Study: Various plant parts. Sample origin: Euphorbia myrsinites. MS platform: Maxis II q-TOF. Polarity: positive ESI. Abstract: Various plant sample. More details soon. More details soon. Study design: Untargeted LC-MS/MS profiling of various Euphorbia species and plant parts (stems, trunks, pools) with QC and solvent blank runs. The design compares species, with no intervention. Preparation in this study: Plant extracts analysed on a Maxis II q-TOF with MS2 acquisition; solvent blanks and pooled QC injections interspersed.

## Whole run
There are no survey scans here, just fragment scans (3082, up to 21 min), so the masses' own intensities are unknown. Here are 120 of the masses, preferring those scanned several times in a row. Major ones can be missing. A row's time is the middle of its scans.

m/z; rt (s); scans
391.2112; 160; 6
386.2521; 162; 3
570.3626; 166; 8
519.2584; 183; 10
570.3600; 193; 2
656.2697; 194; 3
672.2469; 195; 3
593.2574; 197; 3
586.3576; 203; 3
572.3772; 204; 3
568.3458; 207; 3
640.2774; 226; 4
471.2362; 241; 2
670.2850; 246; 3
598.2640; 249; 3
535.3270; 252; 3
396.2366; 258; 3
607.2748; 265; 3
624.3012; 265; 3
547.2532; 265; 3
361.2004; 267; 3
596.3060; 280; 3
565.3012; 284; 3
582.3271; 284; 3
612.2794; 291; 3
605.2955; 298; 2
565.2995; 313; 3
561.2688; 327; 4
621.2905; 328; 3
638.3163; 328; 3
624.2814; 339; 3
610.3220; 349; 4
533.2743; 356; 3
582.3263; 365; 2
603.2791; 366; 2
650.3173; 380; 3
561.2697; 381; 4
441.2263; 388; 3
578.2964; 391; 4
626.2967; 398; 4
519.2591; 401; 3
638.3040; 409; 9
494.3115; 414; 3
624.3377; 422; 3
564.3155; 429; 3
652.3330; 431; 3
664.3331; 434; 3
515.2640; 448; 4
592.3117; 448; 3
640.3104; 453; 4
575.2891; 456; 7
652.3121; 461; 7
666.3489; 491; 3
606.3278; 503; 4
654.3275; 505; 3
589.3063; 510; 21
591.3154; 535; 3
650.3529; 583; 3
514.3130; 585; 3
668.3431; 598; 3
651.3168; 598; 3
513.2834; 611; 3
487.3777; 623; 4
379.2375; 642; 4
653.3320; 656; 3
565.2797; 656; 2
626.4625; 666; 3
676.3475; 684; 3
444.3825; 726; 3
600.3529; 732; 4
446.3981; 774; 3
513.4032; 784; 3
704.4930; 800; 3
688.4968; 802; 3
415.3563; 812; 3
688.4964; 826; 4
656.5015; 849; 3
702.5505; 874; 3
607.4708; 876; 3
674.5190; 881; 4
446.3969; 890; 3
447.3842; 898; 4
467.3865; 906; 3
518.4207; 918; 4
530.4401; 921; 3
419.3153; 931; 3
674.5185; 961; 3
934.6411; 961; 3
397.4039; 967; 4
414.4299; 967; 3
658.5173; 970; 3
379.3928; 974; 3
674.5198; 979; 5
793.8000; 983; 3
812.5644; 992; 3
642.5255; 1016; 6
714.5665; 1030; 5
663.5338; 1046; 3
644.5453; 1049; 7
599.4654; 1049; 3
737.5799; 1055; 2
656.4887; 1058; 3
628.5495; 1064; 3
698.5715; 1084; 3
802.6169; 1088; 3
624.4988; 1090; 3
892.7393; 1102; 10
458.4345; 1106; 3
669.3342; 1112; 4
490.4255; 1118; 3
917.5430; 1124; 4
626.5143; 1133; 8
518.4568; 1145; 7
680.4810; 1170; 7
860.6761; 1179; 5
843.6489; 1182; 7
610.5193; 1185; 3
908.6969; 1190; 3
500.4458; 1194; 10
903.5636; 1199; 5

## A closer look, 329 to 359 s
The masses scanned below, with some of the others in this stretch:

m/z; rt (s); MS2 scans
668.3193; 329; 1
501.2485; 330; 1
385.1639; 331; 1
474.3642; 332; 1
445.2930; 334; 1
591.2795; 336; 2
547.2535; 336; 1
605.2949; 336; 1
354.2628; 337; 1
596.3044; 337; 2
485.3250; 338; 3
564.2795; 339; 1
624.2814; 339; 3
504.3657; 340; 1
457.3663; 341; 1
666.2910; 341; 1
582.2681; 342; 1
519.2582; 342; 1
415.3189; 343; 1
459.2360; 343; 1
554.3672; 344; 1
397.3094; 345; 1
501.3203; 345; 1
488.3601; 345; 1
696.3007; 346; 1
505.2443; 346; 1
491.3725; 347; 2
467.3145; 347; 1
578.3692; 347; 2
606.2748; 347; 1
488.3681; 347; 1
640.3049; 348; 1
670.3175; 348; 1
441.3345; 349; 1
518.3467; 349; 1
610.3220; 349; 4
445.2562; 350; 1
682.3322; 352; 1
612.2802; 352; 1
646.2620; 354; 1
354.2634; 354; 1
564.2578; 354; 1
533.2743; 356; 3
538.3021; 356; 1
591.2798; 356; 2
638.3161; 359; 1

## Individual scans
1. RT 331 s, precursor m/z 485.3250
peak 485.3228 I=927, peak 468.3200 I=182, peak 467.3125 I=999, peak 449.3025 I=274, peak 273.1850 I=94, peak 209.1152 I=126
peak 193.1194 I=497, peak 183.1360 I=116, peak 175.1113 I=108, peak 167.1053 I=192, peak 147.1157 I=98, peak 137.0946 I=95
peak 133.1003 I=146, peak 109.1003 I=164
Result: The ion is C30H45O5+.
Annotated peaks:
  485.3228: C30H45O5+ precursor
  468.3200: C30H44O4+•
  467.3125: C30H43O4+ (H2O lost)
  449.3025: C30H41O3+ (2 H2O lost)
  273.1850: C18H25O2+
  209.1152: C12H17O3+
  175.1113: C12H15O+
  167.1053: C10H15O2+
  147.1157: C11H15+
  137.0946: C9H13O+
  109.1003: C8H13+

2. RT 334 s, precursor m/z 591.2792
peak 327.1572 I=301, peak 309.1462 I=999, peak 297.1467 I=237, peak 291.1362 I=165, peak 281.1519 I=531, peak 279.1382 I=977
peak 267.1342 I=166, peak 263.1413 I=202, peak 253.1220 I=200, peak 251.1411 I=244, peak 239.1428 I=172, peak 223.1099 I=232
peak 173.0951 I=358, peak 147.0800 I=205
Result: Ion C31H43O11+, likely [M+H]+ of C31H42O11; structure open.
Annotated peaks:
  327.1572: C20H23O4+
  309.1462: C20H21O3+
  297.1467: C19H21O3+
  291.1362: C20H19O2+
  281.1519: C19H21O2+
  279.1382: C19H19O2+
  263.1413: C19H19O+
  253.1220: C17H17O2+
  251.1411: C18H19O+
  239.1428: C17H19O+
  223.1099: C16H15O+
  173.0951: C12H13O+
  147.0800: C10H11O+

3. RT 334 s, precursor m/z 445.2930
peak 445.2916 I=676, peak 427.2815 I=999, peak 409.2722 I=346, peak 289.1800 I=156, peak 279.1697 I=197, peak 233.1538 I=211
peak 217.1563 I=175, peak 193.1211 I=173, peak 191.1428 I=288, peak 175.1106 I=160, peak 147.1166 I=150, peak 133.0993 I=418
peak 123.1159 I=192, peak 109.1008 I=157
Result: Tentative composition C27H41O5+.
Annotated peaks:
  445.2916: C27H41O5+ precursor
  427.2815: C27H39O4+ (H2O lost)
  409.2722: C27H37O3+ (2 H2O lost)
  289.1800: C18H25O3+
  233.1538: C15H21O2+
  217.1563: C15H21O+
  193.1211: C12H17O2+
  191.1428: C13H19O+
  175.1106: C12H15O+
  147.1166: C11H15+
  123.1159: C9H15+
  109.1008: C8H13+
Possible structures for C27H40O5 [M+H]+ (probability):
  CC1COC2(OC3CC4C5CCC6CC(O)CCC6(C)C5CC(=O)C4(C)C3C2C)C(=O)C1 15%
  CC1=C(CCC(C)(O)CO)OC2CC3C4CCC5CC(=O)CCC5(C)C4CC(=O)C3(C)C12 5%
  something else 80%

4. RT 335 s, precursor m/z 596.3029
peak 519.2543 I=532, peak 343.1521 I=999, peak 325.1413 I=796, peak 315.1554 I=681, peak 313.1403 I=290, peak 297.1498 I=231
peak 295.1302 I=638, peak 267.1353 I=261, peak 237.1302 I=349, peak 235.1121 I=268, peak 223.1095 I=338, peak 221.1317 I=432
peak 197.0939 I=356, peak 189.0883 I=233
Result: Tentative composition C30H46NO11+. A better scan would help confirm this.
Annotated peaks:
  519.2543: C28H39O9+ (C2H7NO2 lost)
  343.1521: C20H23O5+
  325.1413: C20H21O4+
  313.1403: C19H21O4+
  297.1498: C22H19N+•
  295.1302: C19H19O3+
  267.1353: C18H19O2+
  223.1095: C16H15O+
  221.1317: C17H17+

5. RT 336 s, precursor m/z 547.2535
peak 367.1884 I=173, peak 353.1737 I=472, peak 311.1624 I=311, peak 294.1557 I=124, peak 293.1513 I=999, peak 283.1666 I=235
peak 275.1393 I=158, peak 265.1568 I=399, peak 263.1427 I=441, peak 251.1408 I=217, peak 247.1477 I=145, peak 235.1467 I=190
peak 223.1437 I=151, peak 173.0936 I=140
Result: The ion is C29H39O10+.
Annotated peaks:
  367.1884: C23H27O4+
  353.1737: C22H25O4+
  311.1624: C20H23O3+
  293.1513: C20H21O2+
  283.1666: C19H23O2+
  265.1568: C19H21O+
  263.1427: C19H19O+
  251.1408: C18H19O+
  247.1477: C19H19+
  235.1467: C18H19+

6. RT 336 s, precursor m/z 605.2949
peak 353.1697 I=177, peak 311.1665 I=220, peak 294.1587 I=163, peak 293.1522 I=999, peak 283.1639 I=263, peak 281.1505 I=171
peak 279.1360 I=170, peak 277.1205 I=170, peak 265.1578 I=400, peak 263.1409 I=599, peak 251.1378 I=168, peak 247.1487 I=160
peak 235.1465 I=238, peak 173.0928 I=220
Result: Tentative composition C32H45O11+.
Annotated peaks:
  294.1587: C20H22O2+•
  293.1522: C20H21O2+
  279.1360: C19H19O2+
  277.1205: C19H17O2+
  265.1578: C19H21O+
  263.1409: C19H19O+
  235.1465: C18H19+

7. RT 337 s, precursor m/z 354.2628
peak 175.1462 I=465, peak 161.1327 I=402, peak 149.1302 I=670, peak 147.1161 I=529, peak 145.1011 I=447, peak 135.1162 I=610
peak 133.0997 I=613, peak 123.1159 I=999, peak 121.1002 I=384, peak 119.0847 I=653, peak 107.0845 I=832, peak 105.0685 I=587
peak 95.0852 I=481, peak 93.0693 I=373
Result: Ion C20H36NO4+, likely [M+NH4]+ of C20H32O4; structure open.
Annotated peaks:
  147.1161: C11H15+
  145.1011: C11H13+
  135.1162: C10H15+
  123.1159: C9H15+
  119.0847: C9H11+
  107.0845: C8H11+
  105.0685: C8H9+
  95.0852: C7H11+
  93.0693: C7H9+

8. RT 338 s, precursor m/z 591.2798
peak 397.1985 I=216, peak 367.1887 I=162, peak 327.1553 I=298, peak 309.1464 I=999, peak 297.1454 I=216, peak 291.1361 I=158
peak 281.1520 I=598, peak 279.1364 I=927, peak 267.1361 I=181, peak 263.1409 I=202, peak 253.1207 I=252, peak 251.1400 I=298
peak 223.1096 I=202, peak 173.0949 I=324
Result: Ion C31H43O11+, likely [M+H]+ of C31H42O11; structure open.
Annotated peaks:
  397.1985: C24H29O5+
  367.1887: C23H27O4+
  309.1464: C20H21O3+
  297.1454: C19H21O3+
  291.1361: C20H19O2+
  281.1520: C19H21O2+
  279.1364: C19H19O2+
  267.1361: C18H19O2+
  263.1409: C19H19O+
  253.1207: C17H17O2+
  223.1096: C16H15O+
  173.0949: C12H13O+

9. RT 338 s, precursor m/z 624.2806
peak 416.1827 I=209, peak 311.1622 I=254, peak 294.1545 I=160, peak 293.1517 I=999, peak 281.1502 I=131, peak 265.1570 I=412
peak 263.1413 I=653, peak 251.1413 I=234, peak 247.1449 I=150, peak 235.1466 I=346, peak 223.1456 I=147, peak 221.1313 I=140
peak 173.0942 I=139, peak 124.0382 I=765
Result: Tentatively C=C(C)C1C=CC(OC(=O)c2cccnc2)C23COC(C)(C(=O)C4(OC(C)=O)CC(C)C(OC(=O)CC)C4C2OC(=O)CC)C13 or a related isomer (C34H41NO10, [M+H]+).
Annotated peaks:
  416.1827: C26H26NO4+
  311.1622: C20H23O3+
  293.1517: C20H21O2+
  265.1570: C19H21O+
  263.1413: C19H19O+
  251.1413: C18H19O+
  235.1466: C18H19+
  221.1313: C17H17+
  173.0942: C12H13O+
  124.0382: C6H6NO2+
Possible structures for C34H41NO10 [M+H]+ (probability):
  C=C(C)C1C=CC(OC(=O)c2cccnc2)C23COC(C)(C(=O)C4(OC(C)=O)CC(C)C(OC(=O)CC)C4C2OC(=O)CC)C13 8%
  C=C(C)C1C=CC(OC(=O)c2ccccn2)C23COC(C)(C(=O)C4(OC(C)=O)CC(C)C(OC(=O)CC)C4C2OC(=O)CC)C13 6%
  something else 86%

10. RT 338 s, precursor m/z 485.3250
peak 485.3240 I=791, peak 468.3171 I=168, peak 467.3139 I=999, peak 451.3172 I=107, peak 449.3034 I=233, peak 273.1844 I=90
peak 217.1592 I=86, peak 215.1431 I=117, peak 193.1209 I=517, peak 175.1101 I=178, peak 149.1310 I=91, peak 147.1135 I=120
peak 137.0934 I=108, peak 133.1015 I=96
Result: The ion is C30H45O5+.
Annotated peaks:
  485.3240: C30H45O5+ precursor
  467.3139: C30H43O4+ (H2O lost)
  449.3034: C30H41O3+ (2 H2O lost)
  273.1844: C18H25O2+
  215.1431: C15H19O+
  193.1209: C12H17O2+
  175.1101: C12H15O+

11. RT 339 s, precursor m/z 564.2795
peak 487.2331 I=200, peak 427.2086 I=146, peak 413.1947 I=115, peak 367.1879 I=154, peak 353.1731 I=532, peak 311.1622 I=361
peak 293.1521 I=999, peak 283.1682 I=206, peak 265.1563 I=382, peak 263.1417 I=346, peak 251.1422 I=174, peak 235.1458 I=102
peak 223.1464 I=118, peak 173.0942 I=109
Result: Tentative composition C29H42NO10+.
Annotated peaks:
  487.2331: C27H35O8+ (C2H7NO2 lost)
  427.2086: C25H31O6+
  413.1947: C24H29O6+
  367.1879: C23H27O4+
  353.1731: C22H25O4+
  311.1622: C20H23O3+
  293.1521: C20H21O2+
  283.1682: C19H23O2+
  265.1563: C19H21O+
  263.1417: C19H19O+
  251.1422: C18H19O+
  235.1458: C18H19+
  223.1464: C17H19+

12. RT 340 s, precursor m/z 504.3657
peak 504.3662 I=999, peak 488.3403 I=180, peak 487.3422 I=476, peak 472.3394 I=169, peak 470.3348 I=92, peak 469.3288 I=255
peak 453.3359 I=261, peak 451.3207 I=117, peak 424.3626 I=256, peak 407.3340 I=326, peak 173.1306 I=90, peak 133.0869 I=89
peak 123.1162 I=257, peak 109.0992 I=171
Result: Tentative composition C30H50NO5+.

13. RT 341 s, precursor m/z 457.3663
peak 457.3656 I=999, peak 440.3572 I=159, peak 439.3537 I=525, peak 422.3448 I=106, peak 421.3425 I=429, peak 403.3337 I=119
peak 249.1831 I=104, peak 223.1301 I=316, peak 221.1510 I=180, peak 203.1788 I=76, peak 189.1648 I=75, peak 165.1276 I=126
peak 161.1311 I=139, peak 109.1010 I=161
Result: Ion C30H49O3+, likely [M+H]+ of C30H48O3; structure open.
Annotated peaks:
  457.3656: C30H49O3+ precursor
  439.3537: C30H47O2+ (H2O lost)
  421.3425: C30H45O+ (2 H2O lost)
  403.3337: C30H43+ (3 H2O lost)
  249.1831: C16H25O2+
  203.1788: C15H23+
  165.1276: C11H17O+
  109.1010: C8H13+

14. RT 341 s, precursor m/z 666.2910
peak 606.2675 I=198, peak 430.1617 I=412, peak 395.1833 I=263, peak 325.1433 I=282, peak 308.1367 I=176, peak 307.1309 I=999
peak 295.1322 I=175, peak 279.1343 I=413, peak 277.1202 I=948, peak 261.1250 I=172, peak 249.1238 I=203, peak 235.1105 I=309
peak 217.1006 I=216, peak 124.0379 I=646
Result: Tentative composition C36H44NO11+. A better scan would help confirm this.
Annotated peaks:
  606.2675: C34H40NO9+ (C2H4O2 lost)
  430.1617: C26H24NO5+
  395.1833: C24H27O5+
  325.1433: C20H21O4+
  307.1309: C20H19O3+
  295.1322: C19H19O3+
  277.1202: C19H17O2+
  261.1250: C19H17O+
  235.1105: C17H15O+
  217.1006: C17H13+

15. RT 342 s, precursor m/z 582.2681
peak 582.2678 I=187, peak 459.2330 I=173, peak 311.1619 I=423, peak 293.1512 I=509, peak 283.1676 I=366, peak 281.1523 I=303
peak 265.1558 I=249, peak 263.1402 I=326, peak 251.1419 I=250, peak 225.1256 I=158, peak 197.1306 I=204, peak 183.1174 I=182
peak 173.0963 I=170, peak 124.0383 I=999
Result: Ranked ion formulas (unconfirmed): C27H45NNaO9S+ 0.13.

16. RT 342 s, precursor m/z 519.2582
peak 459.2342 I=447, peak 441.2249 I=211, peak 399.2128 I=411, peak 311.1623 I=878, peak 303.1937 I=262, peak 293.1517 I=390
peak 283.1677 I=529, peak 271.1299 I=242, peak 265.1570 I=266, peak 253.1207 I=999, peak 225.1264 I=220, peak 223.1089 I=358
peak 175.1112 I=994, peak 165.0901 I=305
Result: Ion C28H39O9+, likely [M+H]+ of C28H38O9; structure open.
Annotated peaks:
  459.2342: C26H35O7+ (C2H4O2 lost)
  441.2249: C26H33O6+ (C2H6O3 lost)
  399.2128: C24H31O5+
  311.1623: C20H23O3+
  303.1937: C19H27O3+
  293.1517: C20H21O2+
  283.1677: C19H23O2+
  265.1570: C19H21O+
  253.1207: C17H17O2+
  225.1264: C16H17O+
  175.1112: C12H15O+
  165.0901: C10H13O2+

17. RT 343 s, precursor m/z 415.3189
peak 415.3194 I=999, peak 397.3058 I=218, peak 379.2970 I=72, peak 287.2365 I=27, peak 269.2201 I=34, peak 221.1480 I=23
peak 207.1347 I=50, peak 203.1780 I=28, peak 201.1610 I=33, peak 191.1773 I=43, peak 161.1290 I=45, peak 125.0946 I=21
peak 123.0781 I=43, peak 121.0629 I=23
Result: Tentative composition C27H43O3+.

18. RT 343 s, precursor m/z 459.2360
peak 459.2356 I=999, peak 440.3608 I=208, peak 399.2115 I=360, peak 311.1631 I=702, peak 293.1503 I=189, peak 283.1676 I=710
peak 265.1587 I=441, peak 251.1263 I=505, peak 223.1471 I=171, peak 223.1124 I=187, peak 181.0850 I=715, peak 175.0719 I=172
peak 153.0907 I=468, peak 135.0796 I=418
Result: Tentative composition C26H35O7+.
Annotated peaks:
  459.2356: C26H35O7+ precursor
  311.1631: C20H23O3+
  283.1676: C19H23O2+
  265.1587: C19H21O+
  251.1263: C14H19O4+
  223.1471: C17H19+
  181.0850: C10H13O3+
  153.0907: C9H13O2+
  135.0796: C9H11O+

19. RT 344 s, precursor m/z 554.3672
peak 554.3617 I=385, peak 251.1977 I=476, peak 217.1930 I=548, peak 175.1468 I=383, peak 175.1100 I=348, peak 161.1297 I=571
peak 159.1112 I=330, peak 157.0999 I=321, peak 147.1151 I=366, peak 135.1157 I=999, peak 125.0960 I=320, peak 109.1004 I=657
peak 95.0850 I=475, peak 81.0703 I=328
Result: Ion C30H52NO8+, likely [M+NH4]+ of C30H48O8; structure open. A better scan would help confirm this.
Annotated peaks:
  554.3617: C30H52NO8+ precursor
  217.1930: C16H25+
  175.1468: C13H19+
  175.1100: C12H15O+
  157.0999: C12H13+
  135.1157: C10H15+
  125.0960: C8H13O+
  109.1004: C8H13+
  95.0850: C7H11+
  81.0703: C6H9+
Possible structures for C30H48O8 [M+NH4]+ (probability):
  Pladienolide B, CCC(O)C(C)C1OC1CC(C)C=CC=C(C)C1OC(=O)CC(O)CCC(C)(O)C(OC(C)=O)C=CC1C 14%
  something else 86%

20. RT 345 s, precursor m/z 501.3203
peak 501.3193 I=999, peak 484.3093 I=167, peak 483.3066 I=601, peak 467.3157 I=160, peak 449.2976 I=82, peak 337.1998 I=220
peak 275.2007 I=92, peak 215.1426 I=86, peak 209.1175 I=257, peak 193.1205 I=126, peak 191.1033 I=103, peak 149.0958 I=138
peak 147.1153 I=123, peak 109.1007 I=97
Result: The ion is C30H45O6+.
Annotated peaks:
  501.3193: C30H45O6+ precursor
  483.3066: C30H43O5+ (H2O lost)
  337.1998: C19H29O5+
  275.2007: C18H27O2+
  215.1426: C15H19O+
  209.1175: C12H17O3+
  193.1205: C12H17O2+
  149.0958: C10H13O+
  147.1153: C11H15+
  109.1007: C8H13+

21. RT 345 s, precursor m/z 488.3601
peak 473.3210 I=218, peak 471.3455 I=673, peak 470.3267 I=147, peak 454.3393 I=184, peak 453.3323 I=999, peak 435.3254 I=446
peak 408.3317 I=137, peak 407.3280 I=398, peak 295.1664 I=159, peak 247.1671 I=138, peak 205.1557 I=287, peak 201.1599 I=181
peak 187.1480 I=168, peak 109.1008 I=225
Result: Small ions: 109.1008 C8H13+.

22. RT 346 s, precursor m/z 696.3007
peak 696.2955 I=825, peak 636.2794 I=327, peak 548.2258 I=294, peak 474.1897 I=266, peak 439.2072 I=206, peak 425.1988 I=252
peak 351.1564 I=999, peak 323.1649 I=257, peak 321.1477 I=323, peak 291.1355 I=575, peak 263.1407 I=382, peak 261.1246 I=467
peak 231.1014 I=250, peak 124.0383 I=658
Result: Precursor loses C2H4O2 to 636.2794. Ranked ion formulas (unconfirmed): C37H46NO12+ 0.22.

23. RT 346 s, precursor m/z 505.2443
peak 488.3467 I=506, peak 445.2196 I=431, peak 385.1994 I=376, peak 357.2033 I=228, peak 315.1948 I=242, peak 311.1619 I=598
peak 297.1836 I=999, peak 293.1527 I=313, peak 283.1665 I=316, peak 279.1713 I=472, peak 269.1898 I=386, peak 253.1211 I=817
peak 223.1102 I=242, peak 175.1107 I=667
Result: Ranked ion formulas (unconfirmed): C27H37O9+ 0.10.

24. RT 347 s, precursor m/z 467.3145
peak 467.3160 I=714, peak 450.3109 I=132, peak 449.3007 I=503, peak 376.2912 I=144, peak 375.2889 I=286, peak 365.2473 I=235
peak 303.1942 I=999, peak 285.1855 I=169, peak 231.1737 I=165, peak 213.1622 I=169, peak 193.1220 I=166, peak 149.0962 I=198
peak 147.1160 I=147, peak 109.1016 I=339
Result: The ion is C30H43O4+.
Annotated peaks:
  467.3160: C30H43O4+ precursor
  450.3109: C30H42O3+•
  449.3007: C30H41O3+ (H2O lost)
  375.2889: C24H39O3+ (C6H4O lost)
  365.2473: C25H33O2+
  303.1942: C19H27O3+
  231.1737: C16H23O+
  213.1622: C16H21+
  193.1220: C12H17O2+
  149.0962: C10H13O+
  147.1160: C11H15+
  109.1016: C8H13+
Possible structures for C30H42O4 [M+H]+ (probability):
  Pseudolarolide B, CC1=CC2(CC(C)C3C(CC4(C)C5CCC6C(C)(C)C(=O)CCC67CC57CCC34C)O2)OC1=O 14%
  Ochraceolide C, C=C1C(=O)OC2CC3(C)CCC4(C)C(CCC5C6(C)CCC(=O)C(C)(C)C6C(=O)CC54C)C3C12 9%
  CC1=CC2(CC(C)C3C(CC4(C)C5=CCC6C(C)(C)C(=O)CCC6(C)C5CCC34C)O2)OC1=O 8%
  something else 69%

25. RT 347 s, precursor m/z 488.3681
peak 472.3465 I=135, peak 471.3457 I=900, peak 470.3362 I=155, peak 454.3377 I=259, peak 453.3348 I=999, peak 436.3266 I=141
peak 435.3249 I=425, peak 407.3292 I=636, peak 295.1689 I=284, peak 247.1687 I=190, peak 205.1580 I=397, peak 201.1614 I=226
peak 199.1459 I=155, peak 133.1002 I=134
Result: Not annotated.

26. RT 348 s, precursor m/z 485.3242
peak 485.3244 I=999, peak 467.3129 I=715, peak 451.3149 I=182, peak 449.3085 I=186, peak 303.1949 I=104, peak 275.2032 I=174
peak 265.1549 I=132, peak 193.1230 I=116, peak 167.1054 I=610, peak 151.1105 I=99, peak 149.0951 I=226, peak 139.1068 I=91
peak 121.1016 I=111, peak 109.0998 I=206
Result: The ion is C30H45O5+.
Annotated peaks:
  485.3244: C30H45O5+ precursor
  467.3129: C30H43O4+ (H2O lost)
  303.1949: C19H27O3+
  167.1054: C10H15O2+
  151.1105: C10H15O+
  149.0951: C10H13O+
  109.0998: C8H13+

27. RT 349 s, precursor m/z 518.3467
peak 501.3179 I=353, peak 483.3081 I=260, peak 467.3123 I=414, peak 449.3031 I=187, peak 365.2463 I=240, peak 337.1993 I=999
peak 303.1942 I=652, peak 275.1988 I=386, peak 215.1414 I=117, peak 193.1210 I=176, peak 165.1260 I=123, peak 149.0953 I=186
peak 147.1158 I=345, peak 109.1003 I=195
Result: Ion C30H48NO6+, likely [M+NH4]+ of C30H44O6; structure open.
Annotated peaks:
  501.3179: C30H45O6+ (NH3 lost)
  483.3081: C30H43O5+ (H2O + NH3 lost)
  337.1993: C19H29O5+
  303.1942: C19H27O3+
  275.1988: C18H27O2+
  215.1414: C15H19O+
  193.1210: C12H17O2+
  165.1260: C11H17O+
  149.0953: C10H13O+
  147.1158: C11H15+
  109.1003: C8H13+

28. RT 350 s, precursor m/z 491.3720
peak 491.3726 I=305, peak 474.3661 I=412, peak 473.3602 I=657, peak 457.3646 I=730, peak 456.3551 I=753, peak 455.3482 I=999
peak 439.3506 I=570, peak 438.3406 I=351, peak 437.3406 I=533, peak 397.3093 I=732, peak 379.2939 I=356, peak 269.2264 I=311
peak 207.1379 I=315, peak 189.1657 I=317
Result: The ion is C30H51O5+.
Annotated peaks:
  491.3726: C30H51O5+ precursor
  474.3661: C30H50O4+•
  473.3602: C30H49O4+ (H2O lost)
  456.3551: C30H48O3+•
  455.3482: C30H47O3+ (2 H2O lost)
  437.3406: C30H45O2+ (3 H2O lost)
  397.3093: C27H41O2+
  269.2264: C20H29+
  207.1379: C13H19O2+

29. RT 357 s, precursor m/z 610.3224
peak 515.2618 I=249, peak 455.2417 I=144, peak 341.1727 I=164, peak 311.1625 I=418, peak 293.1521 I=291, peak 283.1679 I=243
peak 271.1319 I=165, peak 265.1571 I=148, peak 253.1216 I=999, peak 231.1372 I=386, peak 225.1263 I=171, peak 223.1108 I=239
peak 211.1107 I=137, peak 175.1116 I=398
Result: Ion C31H48NO11+, likely [M+NH4]+ of C31H44O11; structure open.
Annotated peaks:
  515.2618: C29H39O8+
  341.1727: C21H25O4+
  311.1625: C20H23O3+
  293.1521: C20H21O2+
  283.1679: C19H23O2+
  271.1319: C17H19O3+
  265.1571: C19H21O+
  253.1216: C17H17O2+
  231.1372: C15H19O2+
  225.1263: C16H17O+
  223.1108: C16H15O+
  211.1107: C15H15O+
  175.1116: C12H15O+

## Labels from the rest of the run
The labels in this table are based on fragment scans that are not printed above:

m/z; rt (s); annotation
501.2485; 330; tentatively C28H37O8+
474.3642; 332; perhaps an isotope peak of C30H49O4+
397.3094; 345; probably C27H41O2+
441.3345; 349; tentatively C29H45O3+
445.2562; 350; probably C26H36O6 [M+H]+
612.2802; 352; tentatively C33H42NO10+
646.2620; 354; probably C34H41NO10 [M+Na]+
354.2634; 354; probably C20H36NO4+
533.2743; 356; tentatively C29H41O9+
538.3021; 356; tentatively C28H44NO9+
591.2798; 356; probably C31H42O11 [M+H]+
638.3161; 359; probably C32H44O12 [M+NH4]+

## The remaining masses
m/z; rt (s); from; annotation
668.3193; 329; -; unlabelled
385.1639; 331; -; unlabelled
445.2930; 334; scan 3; tentatively C27H41O5+
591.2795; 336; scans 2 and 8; probably C31H42O11 [M+H]+
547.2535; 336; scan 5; C29H39O10+
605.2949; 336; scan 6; tentatively C32H45O11+
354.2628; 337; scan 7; probably C20H32O4 [M+NH4]+
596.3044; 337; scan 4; tentatively C30H46NO11+
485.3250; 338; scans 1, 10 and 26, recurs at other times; C30H45O5+ (perhaps background, or a peak's tail)
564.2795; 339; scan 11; tentatively C29H42NO10+
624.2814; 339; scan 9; tentatively C=C(C)C1C=CC(OC(=O)c2cccnc2)C23COC(C)(C(=O)C4(OC(C)=O)CC(C)C(OC(=O)CC)C4C2OC(=O)CC)C13 or an isomer, C34H41NO10 [M+H]+
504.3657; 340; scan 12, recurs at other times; tentatively C30H50NO5+ (perhaps background, or a peak's tail)
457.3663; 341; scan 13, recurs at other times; probably C30H48O3 [M+H]+ (perhaps background, or a peak's tail)
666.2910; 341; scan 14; tentatively C36H44NO11+
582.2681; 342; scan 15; unlabelled
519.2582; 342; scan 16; probably C28H38O9 [M+H]+
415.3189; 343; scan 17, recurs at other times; tentatively C27H43O3+ (perhaps background, or a peak's tail)
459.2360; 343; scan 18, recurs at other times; tentatively C26H35O7+ (perhaps background, or a peak's tail)
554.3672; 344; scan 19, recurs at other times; probably C30H48O8 [M+NH4]+ (perhaps background, or a peak's tail)
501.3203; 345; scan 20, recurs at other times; C30H45O6+ (perhaps background, or a peak's tail)
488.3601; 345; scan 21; unlabelled
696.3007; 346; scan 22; unlabelled
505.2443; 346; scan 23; unlabelled
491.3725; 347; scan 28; C30H51O5+
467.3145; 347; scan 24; C30H43O4+
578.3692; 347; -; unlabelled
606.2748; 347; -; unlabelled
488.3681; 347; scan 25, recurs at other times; unlabelled (perhaps background, or a peak's tail)
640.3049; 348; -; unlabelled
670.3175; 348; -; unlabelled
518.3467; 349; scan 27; probably C30H44O6 [M+NH4]+
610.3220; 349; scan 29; probably C31H44O11 [M+NH4]+
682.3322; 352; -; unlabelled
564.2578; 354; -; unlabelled